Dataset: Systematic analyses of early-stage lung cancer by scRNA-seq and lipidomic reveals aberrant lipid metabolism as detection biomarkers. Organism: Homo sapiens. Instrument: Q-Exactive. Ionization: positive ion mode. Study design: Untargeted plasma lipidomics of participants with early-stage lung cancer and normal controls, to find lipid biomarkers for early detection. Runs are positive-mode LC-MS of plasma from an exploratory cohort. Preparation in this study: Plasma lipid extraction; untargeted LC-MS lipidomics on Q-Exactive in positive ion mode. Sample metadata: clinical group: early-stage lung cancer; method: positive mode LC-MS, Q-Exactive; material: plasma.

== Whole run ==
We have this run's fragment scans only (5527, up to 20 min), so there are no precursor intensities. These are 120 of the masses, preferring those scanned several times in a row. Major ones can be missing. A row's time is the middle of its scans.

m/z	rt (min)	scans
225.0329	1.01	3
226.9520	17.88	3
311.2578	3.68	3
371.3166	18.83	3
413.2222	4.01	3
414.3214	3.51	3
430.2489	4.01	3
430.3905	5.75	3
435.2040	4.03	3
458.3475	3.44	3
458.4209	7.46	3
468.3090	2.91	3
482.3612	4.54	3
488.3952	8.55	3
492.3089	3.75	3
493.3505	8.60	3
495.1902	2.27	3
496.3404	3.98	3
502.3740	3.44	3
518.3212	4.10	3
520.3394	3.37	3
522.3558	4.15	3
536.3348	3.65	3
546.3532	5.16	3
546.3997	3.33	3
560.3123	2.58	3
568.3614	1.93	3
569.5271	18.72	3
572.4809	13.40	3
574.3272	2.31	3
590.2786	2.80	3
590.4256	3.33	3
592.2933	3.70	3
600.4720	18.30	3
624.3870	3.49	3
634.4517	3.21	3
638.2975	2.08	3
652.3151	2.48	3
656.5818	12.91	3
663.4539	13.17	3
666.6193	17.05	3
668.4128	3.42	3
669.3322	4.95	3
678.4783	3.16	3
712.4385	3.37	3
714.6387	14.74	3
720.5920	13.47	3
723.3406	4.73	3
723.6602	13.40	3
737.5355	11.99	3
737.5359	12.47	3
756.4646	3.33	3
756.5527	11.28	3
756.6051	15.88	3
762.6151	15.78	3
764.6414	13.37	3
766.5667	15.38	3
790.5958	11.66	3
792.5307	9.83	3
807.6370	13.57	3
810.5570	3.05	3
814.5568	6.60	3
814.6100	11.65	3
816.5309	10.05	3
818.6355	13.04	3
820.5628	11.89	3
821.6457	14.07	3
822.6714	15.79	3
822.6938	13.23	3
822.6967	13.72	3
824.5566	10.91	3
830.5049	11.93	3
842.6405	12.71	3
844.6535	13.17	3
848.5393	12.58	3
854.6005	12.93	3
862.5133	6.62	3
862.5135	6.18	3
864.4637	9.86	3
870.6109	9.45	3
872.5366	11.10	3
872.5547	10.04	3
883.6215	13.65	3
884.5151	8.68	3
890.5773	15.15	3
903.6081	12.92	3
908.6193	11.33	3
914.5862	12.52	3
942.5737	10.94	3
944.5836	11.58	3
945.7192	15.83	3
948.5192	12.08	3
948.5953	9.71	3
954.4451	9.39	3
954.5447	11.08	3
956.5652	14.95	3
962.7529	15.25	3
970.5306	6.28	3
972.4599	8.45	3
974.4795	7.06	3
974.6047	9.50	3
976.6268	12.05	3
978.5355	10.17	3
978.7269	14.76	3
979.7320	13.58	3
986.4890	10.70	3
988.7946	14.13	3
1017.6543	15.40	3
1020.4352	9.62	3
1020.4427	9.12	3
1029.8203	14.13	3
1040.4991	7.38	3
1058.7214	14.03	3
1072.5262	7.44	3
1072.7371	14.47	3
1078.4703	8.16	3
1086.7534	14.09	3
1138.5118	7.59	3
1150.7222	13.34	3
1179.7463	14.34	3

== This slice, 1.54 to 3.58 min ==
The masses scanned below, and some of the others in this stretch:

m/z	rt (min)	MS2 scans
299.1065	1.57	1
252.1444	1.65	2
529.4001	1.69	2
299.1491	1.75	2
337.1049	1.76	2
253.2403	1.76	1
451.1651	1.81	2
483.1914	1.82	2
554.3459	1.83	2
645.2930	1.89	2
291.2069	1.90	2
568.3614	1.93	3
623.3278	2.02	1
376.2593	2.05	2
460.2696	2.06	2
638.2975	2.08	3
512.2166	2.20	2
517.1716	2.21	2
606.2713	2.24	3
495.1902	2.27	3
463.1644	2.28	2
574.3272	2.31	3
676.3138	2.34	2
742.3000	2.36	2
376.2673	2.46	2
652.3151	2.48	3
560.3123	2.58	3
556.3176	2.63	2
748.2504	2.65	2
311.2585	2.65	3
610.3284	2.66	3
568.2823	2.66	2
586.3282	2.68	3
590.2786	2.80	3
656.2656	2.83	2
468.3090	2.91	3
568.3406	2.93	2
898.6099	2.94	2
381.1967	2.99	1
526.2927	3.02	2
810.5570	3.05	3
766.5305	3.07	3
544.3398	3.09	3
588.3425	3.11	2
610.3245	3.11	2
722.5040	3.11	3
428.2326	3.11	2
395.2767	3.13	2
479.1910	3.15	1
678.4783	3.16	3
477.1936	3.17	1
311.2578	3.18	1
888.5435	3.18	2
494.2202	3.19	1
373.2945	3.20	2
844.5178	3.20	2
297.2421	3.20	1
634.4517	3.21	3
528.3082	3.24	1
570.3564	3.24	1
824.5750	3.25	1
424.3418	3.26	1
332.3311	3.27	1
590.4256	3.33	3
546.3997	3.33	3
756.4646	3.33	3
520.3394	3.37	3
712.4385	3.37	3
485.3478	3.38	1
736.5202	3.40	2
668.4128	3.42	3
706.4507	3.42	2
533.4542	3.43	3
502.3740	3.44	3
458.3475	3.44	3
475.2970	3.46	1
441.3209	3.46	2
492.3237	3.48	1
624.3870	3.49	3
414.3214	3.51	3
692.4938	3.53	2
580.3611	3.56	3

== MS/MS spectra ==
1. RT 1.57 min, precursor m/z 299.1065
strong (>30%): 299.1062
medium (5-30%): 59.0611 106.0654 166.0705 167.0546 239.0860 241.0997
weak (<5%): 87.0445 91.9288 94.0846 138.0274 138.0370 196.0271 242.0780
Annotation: Mass differences fit C2H4O2 to 239.0860. Small ions: 106.0654 C7H8N+, 87.0445 C4H7O2+, 59.0611 C2H7N2+.

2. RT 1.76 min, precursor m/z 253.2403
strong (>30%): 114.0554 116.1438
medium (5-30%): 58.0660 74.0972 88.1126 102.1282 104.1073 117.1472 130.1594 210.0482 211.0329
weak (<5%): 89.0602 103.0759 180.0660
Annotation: Small ions: 130.1594 C8H20N+, 116.1438 C7H18N+, 102.1282 C6H16N+, 88.1126 C5H14N+, 74.0972 C4H12N+, 58.0660 C3H8N+.

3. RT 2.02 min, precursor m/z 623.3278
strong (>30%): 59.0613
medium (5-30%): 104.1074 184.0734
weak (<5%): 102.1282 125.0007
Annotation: Small ions: 104.1074 C5H14NO+, 59.0613 C2H7N2+.

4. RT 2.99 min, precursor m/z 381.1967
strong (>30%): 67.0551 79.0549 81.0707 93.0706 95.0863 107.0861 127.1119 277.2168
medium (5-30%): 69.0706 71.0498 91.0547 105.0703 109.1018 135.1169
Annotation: Small ions: 135.1169 C10H15+, 109.1018 C8H13+, 107.0861 C8H11+, 105.0703 C8H9+, 95.0863 C7H11+, 93.0706 C7H9+, 91.0547 C7H7+, 81.0707 C6H9+, 79.0549 C6H7+, 71.0498 C4H7O+, 69.0706 C5H9+, 67.0551 C5H7+. Often a marker: 91.0547 (benzyl or tropylium); isomers are possible.

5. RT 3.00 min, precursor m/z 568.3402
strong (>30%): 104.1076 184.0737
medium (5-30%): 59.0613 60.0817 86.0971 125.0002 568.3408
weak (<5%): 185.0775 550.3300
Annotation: Fragments are those of a lysophosphatidylcholine. Mass fits LPC 22:6, C30H50NO7P, as [M+H]+.
Fragment ions:
  568.3408 precursor
  550.3300 C30H49NO6P+ loss of H2O
  125.0002 C2H6O4P+
  104.1076 C5H14NO+
  86.0971 C5H12N+
  60.0817 C3H10N+

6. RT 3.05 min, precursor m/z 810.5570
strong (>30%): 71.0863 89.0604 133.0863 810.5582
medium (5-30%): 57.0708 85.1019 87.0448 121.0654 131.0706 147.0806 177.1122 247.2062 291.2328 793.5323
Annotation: C41H80NO14+; most likely C41H76O14 as [M+NH4]+. No structure assigned. Confidence 0.93. Likely class: Phenol ethers.
Fragment ions:
  810.5582 precursor
  793.5323 C41H77O14+ loss of NH3
  291.2328 C19H31O2+
  247.2062 C17H27O+
  177.1122 C8H17O4+
  147.0806 C10H11O+
  133.0863 C6H13O3+
  131.0706 C6H11O3+
  121.0654 C8H9O+
  89.0604 C4H9O2+
  87.0448 C4H7O2+
  85.1019 C6H13+
  71.0863 C5H11+
  57.0708 C4H9+
Structure candidates for C41H76O14 [M+NH4]+, most likely first:
  CCCCCCCCCc1ccc(OCCOCCOCCOCCOCCOCCOCCOCCOCCOCCOCCOCCOCCO)cc1 46%
  CCCCCCC(C)(C)c1ccc(OCCOCCOCCOCCOCCOCCOCCOCCOCCOCCOCCOCCOCCO)cc1 7%
  CCC(C)CCC(CC)c1ccc(OCCOCCOCCOCCOCCOCCOCCOCCOCCOCCOCCOCCOCCO)cc1 5%
  CCCCCC(C)(CC)c1ccc(OCCOCCOCCOCCOCCOCCOCCOCCOCCOCCOCCOCCOCCO)cc1 4%
  not listed 38%

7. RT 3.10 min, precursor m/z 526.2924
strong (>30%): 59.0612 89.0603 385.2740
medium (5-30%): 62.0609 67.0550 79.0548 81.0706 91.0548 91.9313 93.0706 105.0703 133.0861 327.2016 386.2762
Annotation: lysophosphatidylethanolamine; LPE 22:6; C27H44NO7P; [M+H]+. Double-bond position and branching are not determined.
Fragment ions:
  327.2016 C24H25N+•
  105.0703 C8H9+
  93.0706 C7H9+
  91.0548 C7H7+
  81.0706 C6H9+
  79.0548 C6H7+
  67.0550 C5H7+
  62.0609 C2H8NO+

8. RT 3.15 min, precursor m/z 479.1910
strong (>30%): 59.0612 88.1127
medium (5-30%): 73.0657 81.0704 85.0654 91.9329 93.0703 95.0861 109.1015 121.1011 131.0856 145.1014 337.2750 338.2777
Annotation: Small ions: 145.1014 C11H13+, 131.0856 C10H11+, 121.1011 C9H13+, 109.1015 C8H13+, 95.0861 C7H11+, 93.0703 C7H9+, 88.1127 C5H14N+, 81.0704 C6H9+, 73.0657 C4H9O+, 59.0612 C2H7N2+.

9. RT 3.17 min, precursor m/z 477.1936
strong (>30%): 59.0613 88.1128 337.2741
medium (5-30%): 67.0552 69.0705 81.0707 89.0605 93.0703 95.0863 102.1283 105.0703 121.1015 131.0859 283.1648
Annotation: Small ions: 131.0859 C10H11+, 121.1015 C9H13+, 105.0703 C8H9+, 102.1283 C6H16N+, 95.0863 C7H11+, 93.0703 C7H9+, 89.0605 C4H9O2+, 88.1128 C5H14N+, 81.0707 C6H9+, 69.0705 C5H9+, 67.0552 C5H7+, 59.0613 C2H7N2+. Often a marker: 89.0605 (polyethylene glycol unit); isomers are possible.

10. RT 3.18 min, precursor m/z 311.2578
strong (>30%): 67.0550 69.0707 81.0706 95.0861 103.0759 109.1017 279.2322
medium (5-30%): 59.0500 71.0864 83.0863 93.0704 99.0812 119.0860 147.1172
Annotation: Ion formula C19H35O3+; adduct and structure open. Confidence 0.99.
Fragment ions:
  279.2322 C18H31O2+ loss of CH4O
  147.1172 C11H15+
  119.0860 C9H11+
  109.1017 C8H13+
  103.0759 C5H11O2+
  99.0812 C6H11O+
  95.0861 C7H11+
  93.0704 C7H9+
  83.0863 C6H11+
  81.0706 C6H9+
  71.0864 C5H11+
  69.0707 C5H9+
  67.0550 C5H7+
  59.0500 C3H7O+

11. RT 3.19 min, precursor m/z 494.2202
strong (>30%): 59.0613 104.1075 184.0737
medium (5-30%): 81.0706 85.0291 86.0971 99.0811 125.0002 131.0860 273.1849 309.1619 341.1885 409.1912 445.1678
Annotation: Small ions: 131.0860 C10H11+, 104.1075 C5H14NO+, 86.0971 C5H12N+, 85.0291 C4H5O2+, 81.0706 C6H9+, 59.0613 C2H7N2+. Often a marker: 104.1075 (choline); isomers are possible.

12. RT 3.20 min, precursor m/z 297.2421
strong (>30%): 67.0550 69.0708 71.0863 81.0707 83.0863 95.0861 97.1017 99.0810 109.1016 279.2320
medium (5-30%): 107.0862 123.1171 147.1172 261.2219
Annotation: Ion formula C18H33O3+; adduct and structure open. Confidence 1.00.
Fragment ions:
  279.2320 C18H31O2+ loss of H2O
  261.2219 C18H29O+ loss of 2 H2O
  147.1172 C11H15+
  123.1171 C9H15+
  109.1016 C8H13+
  107.0862 C8H11+
  99.0810 C6H11O+
  97.1017 C7H13+
  95.0861 C7H11+
  83.0863 C6H11+
  81.0707 C6H9+
  71.0863 C5H11+
  69.0708 C5H9+
  67.0550 C5H7+

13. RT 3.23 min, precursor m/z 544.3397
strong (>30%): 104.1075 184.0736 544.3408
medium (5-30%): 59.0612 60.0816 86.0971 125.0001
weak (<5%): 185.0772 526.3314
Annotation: Fragments are those of a lysophosphatidylcholine. Mass fits LPC 20:4, C28H50NO7P, as [M+H]+. Double-bond position and branching are not determined.
Fragment ions:
  544.3408 precursor
  526.3314 C28H49NO6P+ loss of H2O
  125.0001 C2H6O4P+
  104.1075 C5H14NO+
  86.0971 C5H12N+
  60.0816 C3H10N+

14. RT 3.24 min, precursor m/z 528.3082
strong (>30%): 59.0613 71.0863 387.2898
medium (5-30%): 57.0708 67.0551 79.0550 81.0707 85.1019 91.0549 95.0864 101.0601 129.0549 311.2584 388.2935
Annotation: [M+H]+ of LPE 22:5, C27H46NO7P (rule-based lipid annotation).
Fragment ions:
  387.2898 C25H39O3+
  311.2584 C19H35O3+
  129.0549 C6H9O3+
  101.0601 C5H9O2+
  95.0864 C7H11+
  91.0549 C7H7+
  85.1019 C6H13+
  81.0707 C6H9+
  79.0550 C6H7+
  71.0863 C5H11+
  67.0551 C5H7+
  57.0708 C4H9+

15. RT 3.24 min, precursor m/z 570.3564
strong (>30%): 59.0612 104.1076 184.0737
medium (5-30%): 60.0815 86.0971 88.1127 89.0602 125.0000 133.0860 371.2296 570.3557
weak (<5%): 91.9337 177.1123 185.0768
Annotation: lysophosphatidylcholine; LPC 22:5; C30H52NO7P; [M+H]+.
Fragment ions:
  570.3557 precursor
  125.0000 C2H6O4P+
  104.1076 C5H14NO+
  88.1127 C5H14N+
  86.0971 C5H12N+
  60.0815 C3H10N+

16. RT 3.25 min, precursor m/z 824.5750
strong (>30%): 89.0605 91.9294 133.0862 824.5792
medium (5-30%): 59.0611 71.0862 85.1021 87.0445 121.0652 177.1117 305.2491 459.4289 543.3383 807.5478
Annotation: C42H82NO14+; most likely C42H78O14 as [M+NH4]+. No structure assigned. Confidence 0.92.
Fragment ions:
  824.5792 precursor
  807.5478 C42H79O14+ loss of NH3
  543.3383 C25H51O12+
  305.2491 C20H33O2+
  133.0862 C6H13O3+
  121.0652 C8H9O+
  89.0605 C4H9O2+
  87.0445 C4H7O2+
  85.1021 C6H13+
  71.0862 C5H11+
Structure candidates for C42H78O14 [M+NH4]+, most likely first:
  CCCCCCCCCCc1ccc(OCCOCCOCCOCCOCCOCCOCCOCCOCCOCCOCCOCCOCCO)cc1 (in silico) 13%
  not listed 87%

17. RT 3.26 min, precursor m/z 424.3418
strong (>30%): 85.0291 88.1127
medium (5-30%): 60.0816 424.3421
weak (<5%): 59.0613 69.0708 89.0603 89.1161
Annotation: Ion formula C25H46NO4+; adduct and structure open. Confidence 1.00.
Fragment ions:
  424.3421 precursor
  88.1127 C5H14N+
  85.0291 C4H5O2+
  60.0816 C3H10N+

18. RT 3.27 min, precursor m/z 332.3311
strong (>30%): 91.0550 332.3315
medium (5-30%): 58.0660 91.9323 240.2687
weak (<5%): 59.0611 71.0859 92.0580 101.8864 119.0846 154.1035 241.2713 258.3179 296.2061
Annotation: [M]+ of C23H42N: Benzyl-dimethyl-tetradecylammonium, CCCCCCCCCCCCCC[N+](C)(C)Cc1ccccc1, or an isomer much like it. Confidence 0.95. Likely class: Benzene and substituted derivatives.
Fragment ions:
  332.3315 precursor
  240.2687 C16H34N+ loss of C7H8
  91.0550 C7H7+
  58.0660 C3H8N+

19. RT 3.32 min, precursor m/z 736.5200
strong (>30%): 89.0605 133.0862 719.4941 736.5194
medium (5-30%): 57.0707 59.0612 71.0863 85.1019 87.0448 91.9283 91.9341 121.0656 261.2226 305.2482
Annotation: C38H74NO12+; most likely C38H70O12 as [M+NH4]+. No structure assigned. Confidence 0.93. Likely class: Phenol ethers.
Fragment ions:
  736.5194 precursor
  719.4941 C38H71O12+ loss of NH3
  305.2482 C20H33O2+
  261.2226 C18H29O+
  133.0862 C6H13O3+
  121.0656 C8H9O+
  89.0605 C4H9O2+
  87.0448 C4H7O2+
  85.1019 C6H13+
  71.0863 C5H11+
  57.0707 C4H9+
Structure candidates for C38H70O12 [M+NH4]+, most likely first:
  CCCCCCCCCCc1ccc(OCCOCCOCCOCCOCCOCCOCCOCCOCCOCCOCCO)cc1 (in silico) 16%
  not listed 84%

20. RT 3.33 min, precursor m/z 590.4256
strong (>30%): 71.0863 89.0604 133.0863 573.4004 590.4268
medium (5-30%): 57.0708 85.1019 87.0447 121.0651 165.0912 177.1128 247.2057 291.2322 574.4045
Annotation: Ion formula C31H60NO9+; adduct and structure open. Confidence 0.90.
Fragment ions:
  590.4268 precursor
  573.4004 C31H57O9+ loss of NH3
  291.2322 C19H31O2+
  247.2057 C17H27O+
  165.0912 C10H13O2+
  121.0651 C8H9O+
  87.0447 C4H7O2+
  85.1019 C6H13+
  71.0863 C5H11+
  57.0708 C4H9+

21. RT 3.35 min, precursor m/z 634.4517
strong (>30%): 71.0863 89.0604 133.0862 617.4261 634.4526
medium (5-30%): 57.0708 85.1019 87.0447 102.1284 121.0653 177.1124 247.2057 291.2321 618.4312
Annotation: Ion formula C33H64NO10+; adduct and structure open. Confidence 1.00. Likely class: Phenol ethers.
Fragment ions:
  634.4526 precursor
  617.4261 C33H61O10+ loss of NH3
  291.2321 C19H31O2+
  247.2057 C17H27O+
  177.1124 C8H17O4+
  133.0862 C6H13O3+
  121.0653 C8H9O+
  89.0604 C4H9O2+
  87.0447 C4H7O2+
  85.1019 C6H13+
  71.0863 C5H11+
  57.0708 C4H9+

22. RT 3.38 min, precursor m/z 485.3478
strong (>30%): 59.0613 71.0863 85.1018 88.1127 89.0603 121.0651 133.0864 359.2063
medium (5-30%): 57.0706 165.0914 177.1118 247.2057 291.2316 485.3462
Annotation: [M+H]+ of C27H48O7; a weak lead is CCCCCCCCCc1ccc(OCCOCCOCCOCCOCCOCCO)cc1 or something close to it. Confidence 0.52. Likely class: Phenol ethers.
Fragment ions:
  485.3462 precursor
  359.2063 C18H31O7+
  291.2316 C19H31O2+
  247.2057 C17H27O+
  165.0914 C10H13O2+
  121.0651 C8H9O+
  85.1018 C6H13+
  71.0863 C5H11+
  57.0706 C4H9+
Structure candidates for C27H48O7 [M+H]+, most likely first:
  CCCCCCCCCc1ccc(OCCOCCOCCOCCOCCOCCO)cc1 32%
  CCCCCCC(C)(C)c1ccc(OCCOCCOCCOCCOCCOCCO)cc1 12%
  CCC(C)CCC(CC)c1ccc(OCCOCCOCCOCCOCCOCCO)cc1 4%
  not listed 52%

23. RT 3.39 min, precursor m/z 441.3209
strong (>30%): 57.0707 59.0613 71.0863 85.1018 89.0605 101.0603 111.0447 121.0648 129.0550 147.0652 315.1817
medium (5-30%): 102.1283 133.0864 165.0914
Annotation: Ion formula C25H45O6+; adduct and structure open. Confidence 0.99.
Fragment ions:
  315.1817 C16H27O6+
  165.0914 C10H13O2+
  147.0652 C6H11O4+
  129.0550 C6H9O3+
  121.0648 C8H9O+
  111.0447 C6H7O2+
  101.0603 C5H9O2+
  85.1018 C6H13+
  71.0863 C5H11+
  57.0707 C4H9+

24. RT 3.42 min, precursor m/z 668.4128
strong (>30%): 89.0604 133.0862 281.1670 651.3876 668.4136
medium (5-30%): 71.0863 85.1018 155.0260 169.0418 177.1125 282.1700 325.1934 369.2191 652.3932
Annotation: Level 3: related to the [M+NH4]+ ion of Nonoxynol-9, CCCCCCCCCc1ccc(OCCOCCOCCOCCOCCOCCOCCOCCOCCO)cc1, with +Cl -H (+33.9610 Da). Ion C33H63ClNO10+, neutral C33H59ClO10. Likely change: a chlorinated form. Treat the relationship as a lead only.
Fragment ions:
  668.4136 precursor
  651.3876 C33H60ClO10+ loss of NH3
  325.1934 C19H30ClO2+
  281.1670 C17H26ClO+
  177.1125 C8H17O4+
  169.0418 C9H10ClO+
  155.0260 C8H8ClO+
  133.0862 C6H13O3+
  89.0604 C4H9O2+
  85.1018 C6H13+
  71.0863 C5H11+

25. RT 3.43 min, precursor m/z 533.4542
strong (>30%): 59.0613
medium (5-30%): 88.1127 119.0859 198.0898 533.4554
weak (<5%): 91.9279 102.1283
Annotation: Ion formula C32H62NaO4+; adduct and structure open. This ion alone may not settle the call. Much of the strong signal is not assigned to this ion.

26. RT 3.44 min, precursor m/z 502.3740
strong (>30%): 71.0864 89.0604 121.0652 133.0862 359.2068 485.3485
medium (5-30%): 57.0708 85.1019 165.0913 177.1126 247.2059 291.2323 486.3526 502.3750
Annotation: Elutes with scan 22, and together they fit one molecule, C27H48O7, as [M+H]+ there and [M+NH4]+ here. That would make the ion C27H52NO7+.
Fragment ions:
  502.3750 precursor
  485.3485 C27H49O7+ loss of NH3
  359.2068 C18H31O7+
  247.2059 C17H27O+
  165.0913 C10H13O2+
  121.0652 C8H9O+
  85.1019 C6H13+
  71.0864 C5H11+
  57.0708 C4H9+
Structure candidates for C27H48O7 [M+NH4]+, most likely first:
  CCCCCCC(C)(C)c1ccc(OCCOCCOCCOCCOCCOCCO)cc1 21%
  CCCCCCCCCc1ccc(OCCOCCOCCOCCOCCOCCO)cc1 14%
  not listed 65%

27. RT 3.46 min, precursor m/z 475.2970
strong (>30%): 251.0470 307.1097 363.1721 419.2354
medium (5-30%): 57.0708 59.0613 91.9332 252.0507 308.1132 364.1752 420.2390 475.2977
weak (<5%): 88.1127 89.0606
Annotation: C28H44O4P+; most likely C28H43O4P as [M+H]+. No structure assigned. Confidence 0.93.
Fragment ions:
  475.2977 precursor
  419.2354 C24H36O4P+ loss of C4H8
  363.1721 C20H28O4P+
  307.1097 C16H20O4P+
  251.0470 C12H12O4P+
  57.0708 C4H9+
Structure candidates for C28H43O4P [M+H]+, most likely first:
  bis(2,4-ditert-butylphenyl) hydrogen phosphate, CC(C)(C)c1ccc(OP(=O)(O)Oc2ccc(C(C)(C)C)cc2C(C)(C)C)c(C(C)(C)C)c1 49%
  bis(3,5-ditert-butylphenyl) hydrogen phosphate, CC(C)(C)c1cc(OP(=O)(O)Oc2cc(C(C)(C)C)cc(C(C)(C)C)c2)cc(C(C)(C)C)c1 4%
  CC(C)(C)CC(C)(C)c1ccc(OP(=O)(O)Oc2ccc(C(C)(C)CC(C)(C)C)cc2)cc1 4%
  bis(2,6-ditert-butylphenyl) hydrogen phosphate, CC(C)(C)c1cccc(C(C)(C)C)c1OP(=O)(O)Oc1c(C(C)(C)C)cccc1C(C)(C)C 3%
  not listed 40%

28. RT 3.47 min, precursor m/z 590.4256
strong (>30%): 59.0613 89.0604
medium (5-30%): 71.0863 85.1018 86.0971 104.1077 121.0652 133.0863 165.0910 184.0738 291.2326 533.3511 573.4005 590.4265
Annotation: Ion formula C31H60NO9+; adduct and structure open. Much of the strong signal is not assigned to this ion.

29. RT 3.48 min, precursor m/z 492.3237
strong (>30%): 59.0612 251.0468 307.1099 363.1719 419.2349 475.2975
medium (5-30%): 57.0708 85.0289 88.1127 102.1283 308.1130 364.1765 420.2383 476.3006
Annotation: Appears at about the same time as scan 27, and the two masses fit one molecule, C28H43O4P, as [M+H]+ there and [M+NH4]+ here. [M+NH4]+ of C28H43O4P; best candidate, uncertain: bis(2,4-ditert-butylphenyl) hydrogen phosphate, CC(C)(C)c1ccc(OP(=O)(O)Oc2ccc(C(C)(C)C)cc2C(C)(C)C)c(C(C)(C)C)c1. Confidence 0.62.
Fragment ions:
  475.2975 C28H44O4P+ loss of NH3
  419.2349 C24H36O4P+ loss of C4H11N
  363.1719 C20H28O4P+
  307.1099 C16H20O4P+
  251.0468 C12H12O4P+
  57.0708 C4H9+
Structure candidates for C28H43O4P [M+NH4]+, most likely first:
  bis(2,4-ditert-butylphenyl) hydrogen phosphate, CC(C)(C)c1ccc(OP(=O)(O)Oc2ccc(C(C)(C)C)cc2C(C)(C)C)c(C(C)(C)C)c1 62%
  bis(2,6-ditert-butylphenyl) hydrogen phosphate, CC(C)(C)c1cccc(C(C)(C)C)c1OP(=O)(O)Oc1c(C(C)(C)C)cccc1C(C)(C)C 4%
  bis(3,5-ditert-butylphenyl) hydrogen phosphate, CC(C)(C)c1cc(OP(=O)(O)Oc2cc(C(C)(C)C)cc(C(C)(C)C)c2)cc(C(C)(C)C)c1 3%
  not listed 31%

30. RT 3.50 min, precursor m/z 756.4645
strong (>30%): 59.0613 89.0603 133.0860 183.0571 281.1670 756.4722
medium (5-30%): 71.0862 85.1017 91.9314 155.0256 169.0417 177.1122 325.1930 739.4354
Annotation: Small ions: 89.0603 C4H9O2+, 85.1017 C6H13+, 71.0862 C5H11+, 59.0613 C2H7N2+. Often a marker: 89.0603 (polyethylene glycol unit); isomers are possible.

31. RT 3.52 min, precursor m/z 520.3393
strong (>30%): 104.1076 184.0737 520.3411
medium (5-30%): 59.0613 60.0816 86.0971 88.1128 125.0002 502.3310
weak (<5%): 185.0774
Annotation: Level 3: LPC 18:2 | C26H50NO7P | [M+H]+. The chain is known only by its carbons and double bonds.
Fragment ions:
  520.3411 precursor
  502.3310 C26H49NO6P+ loss of H2O
  125.0002 C2H6O4P+
  104.1076 C5H14NO+
  88.1128 C5H14N+
  86.0971 C5H12N+
  60.0816 C3H10N+

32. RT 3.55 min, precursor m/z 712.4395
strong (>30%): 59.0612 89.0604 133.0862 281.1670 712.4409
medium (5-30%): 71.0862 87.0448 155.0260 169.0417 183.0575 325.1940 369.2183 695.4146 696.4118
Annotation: Mass differences fit NH3 to 695.4146. Small ions: 89.0604 C4H9O2+, 87.0448 C4H7O2+, 71.0862 C5H11+, 59.0612 C2H7N2+. Often a marker: 89.0604 (polyethylene glycol unit); isomers are possible.

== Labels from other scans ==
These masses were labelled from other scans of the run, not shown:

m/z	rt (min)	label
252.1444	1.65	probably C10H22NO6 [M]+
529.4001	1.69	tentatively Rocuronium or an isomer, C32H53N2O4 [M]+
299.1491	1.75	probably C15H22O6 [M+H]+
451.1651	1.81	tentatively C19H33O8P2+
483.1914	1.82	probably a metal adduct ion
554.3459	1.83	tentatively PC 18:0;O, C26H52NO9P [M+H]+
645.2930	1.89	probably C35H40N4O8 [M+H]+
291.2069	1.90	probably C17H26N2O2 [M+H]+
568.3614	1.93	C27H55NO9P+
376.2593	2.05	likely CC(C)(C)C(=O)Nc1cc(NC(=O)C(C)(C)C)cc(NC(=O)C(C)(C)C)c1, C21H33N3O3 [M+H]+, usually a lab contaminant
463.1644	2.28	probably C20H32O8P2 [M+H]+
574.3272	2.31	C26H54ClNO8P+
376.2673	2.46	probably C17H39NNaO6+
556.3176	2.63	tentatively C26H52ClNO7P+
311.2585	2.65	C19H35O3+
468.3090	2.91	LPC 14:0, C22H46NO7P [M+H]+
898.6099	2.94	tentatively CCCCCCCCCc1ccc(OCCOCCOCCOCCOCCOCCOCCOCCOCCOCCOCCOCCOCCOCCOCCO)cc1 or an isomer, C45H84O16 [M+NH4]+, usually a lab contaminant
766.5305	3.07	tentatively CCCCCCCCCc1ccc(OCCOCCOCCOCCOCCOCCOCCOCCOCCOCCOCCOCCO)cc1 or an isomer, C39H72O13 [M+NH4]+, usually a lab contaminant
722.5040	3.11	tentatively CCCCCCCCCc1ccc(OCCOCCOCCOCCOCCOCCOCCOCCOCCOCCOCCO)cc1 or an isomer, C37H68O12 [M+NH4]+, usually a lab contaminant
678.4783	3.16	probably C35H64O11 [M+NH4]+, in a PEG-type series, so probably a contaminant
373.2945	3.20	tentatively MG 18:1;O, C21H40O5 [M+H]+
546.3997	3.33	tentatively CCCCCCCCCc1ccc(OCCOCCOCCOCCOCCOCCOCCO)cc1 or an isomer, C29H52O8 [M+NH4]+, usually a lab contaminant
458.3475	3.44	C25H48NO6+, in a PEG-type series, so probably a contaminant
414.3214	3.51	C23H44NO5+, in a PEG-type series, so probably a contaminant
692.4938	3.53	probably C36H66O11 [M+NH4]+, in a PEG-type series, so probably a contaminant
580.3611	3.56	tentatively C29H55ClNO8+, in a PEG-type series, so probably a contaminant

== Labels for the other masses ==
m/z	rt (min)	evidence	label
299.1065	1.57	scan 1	unknown
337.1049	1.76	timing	probably [M+K]+ of the molecule that gives 299.1491 (C15H22O6)
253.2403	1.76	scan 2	unknown
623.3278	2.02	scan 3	unknown
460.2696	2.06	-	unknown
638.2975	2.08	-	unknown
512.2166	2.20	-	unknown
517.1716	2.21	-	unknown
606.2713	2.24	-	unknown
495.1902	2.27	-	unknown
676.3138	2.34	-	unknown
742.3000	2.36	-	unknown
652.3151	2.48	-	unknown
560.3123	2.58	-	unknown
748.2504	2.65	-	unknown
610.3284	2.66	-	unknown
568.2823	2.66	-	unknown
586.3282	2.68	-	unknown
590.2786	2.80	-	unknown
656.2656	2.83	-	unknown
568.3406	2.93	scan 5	LPC 22:6, C30H50NO7P [M+H]+
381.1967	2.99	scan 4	unknown
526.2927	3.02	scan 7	LPE 22:6, C27H44NO7P [M+H]+
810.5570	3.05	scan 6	probably C41H76O14 [M+NH4]+, in a PEG-type series, so probably a contaminant
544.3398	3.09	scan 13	LPC 20:4, C28H50NO7P [M+H]+
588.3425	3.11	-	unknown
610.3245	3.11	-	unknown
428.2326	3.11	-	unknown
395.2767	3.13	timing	probably [M+Na]+ of the molecule that gives 373.2945 (tentatively MG 18:1;O)
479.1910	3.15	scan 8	unknown
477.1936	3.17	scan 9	unknown
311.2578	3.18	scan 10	C19H35O3+
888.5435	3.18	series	probably a PEG-type polymer or detergent, one of a series with steps of C2H4O
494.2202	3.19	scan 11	unknown
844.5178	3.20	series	probably a PEG-type polymer or detergent, one of a series with steps of C2H4O
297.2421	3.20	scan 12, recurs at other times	C18H33O3+ (perhaps background, or a peak's tail)
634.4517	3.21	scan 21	C33H64NO10+, in a PEG-type series, so probably a contaminant
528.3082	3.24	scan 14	LPE 22:5, C27H46NO7P [M+H]+
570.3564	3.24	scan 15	LPC 22:5, C30H52NO7P [M+H]+
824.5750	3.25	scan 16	probably C42H78O14 [M+NH4]+
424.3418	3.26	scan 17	C25H46NO4+
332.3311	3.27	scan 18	Benzyl-dimethyl-tetradecylammonium or an isomer, C23H42N [M]+, usually a lab contaminant
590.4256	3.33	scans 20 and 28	C31H60NO9+, in a PEG-type series, so probably a contaminant
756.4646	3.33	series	probably a PEG-type polymer or detergent, one of a series with steps of C2H4O
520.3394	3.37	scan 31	LPC 18:2, C26H50NO7P [M+H]+
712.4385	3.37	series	probably a PEG-type polymer or detergent, one of a series with steps of C2H4O
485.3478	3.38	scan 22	tentatively CCCCCCCCCc1ccc(OCCOCCOCCOCCOCCOCCO)cc1 or an isomer, C27H48O7 [M+H]+, usually a lab contaminant
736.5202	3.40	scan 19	probably C38H70O12 [M+NH4]+, in a PEG-type series, so probably a contaminant
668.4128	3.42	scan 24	probably C33H59ClO10 [M+NH4]+, in a PEG-type series, so probably a contaminant
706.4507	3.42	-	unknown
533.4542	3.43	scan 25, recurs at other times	probably C32H62NaO4+ (the spectrum may be mixed) (perhaps background, or a peak's tail)
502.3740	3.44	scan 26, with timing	probably [M+NH4]+ of the molecule that gives 485.3478 (tentatively CCCCCCCCCc1ccc(OCCOCCOCCOCCOCCOCCO)cc1 or an isomer), usually a lab contaminant
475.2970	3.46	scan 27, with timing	probably [M+H]+ of the molecule that gives 492.3237 (C28H43O4P), usually a lab contaminant
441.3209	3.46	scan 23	C25H45O6+
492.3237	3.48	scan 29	tentatively bis(2,4-ditert-butylphenyl) hydrogen phosphate, C28H43O4P [M+NH4]+, usually a lab contaminant
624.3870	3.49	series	probably a PEG-type polymer or detergent, one of a series with steps of C2H4O

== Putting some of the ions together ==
- At 1.75 min, 2 masses probably come from one molecule, C15H22O6: 299.1491 [M+H]+ and 337.1049 [M+K]+.
- At 3.20 min, 2 masses probably come from one molecule, tentatively MG 18:1;O (C21H40O5): 373.2945 [M+H]+ and 395.2767 [M+Na]+.
- At 3.38 min, 2 masses probably come from one molecule, tentatively CCCCCCCCCc1ccc(OCCOCCOCCOCCOCCOCCO)cc1 or an isomer (C27H48O7), usually a lab contaminant: 485.3478 [M+H]+ and 502.3740 [M+NH4]+.
- At 3.48 min, 2 masses probably come from one molecule, tentatively bis(2,4-ditert-butylphenyl) hydrogen phosphate (C28H43O4P), usually a lab contaminant: 492.3237 [M+NH4]+ and 475.2970 [M+H]+.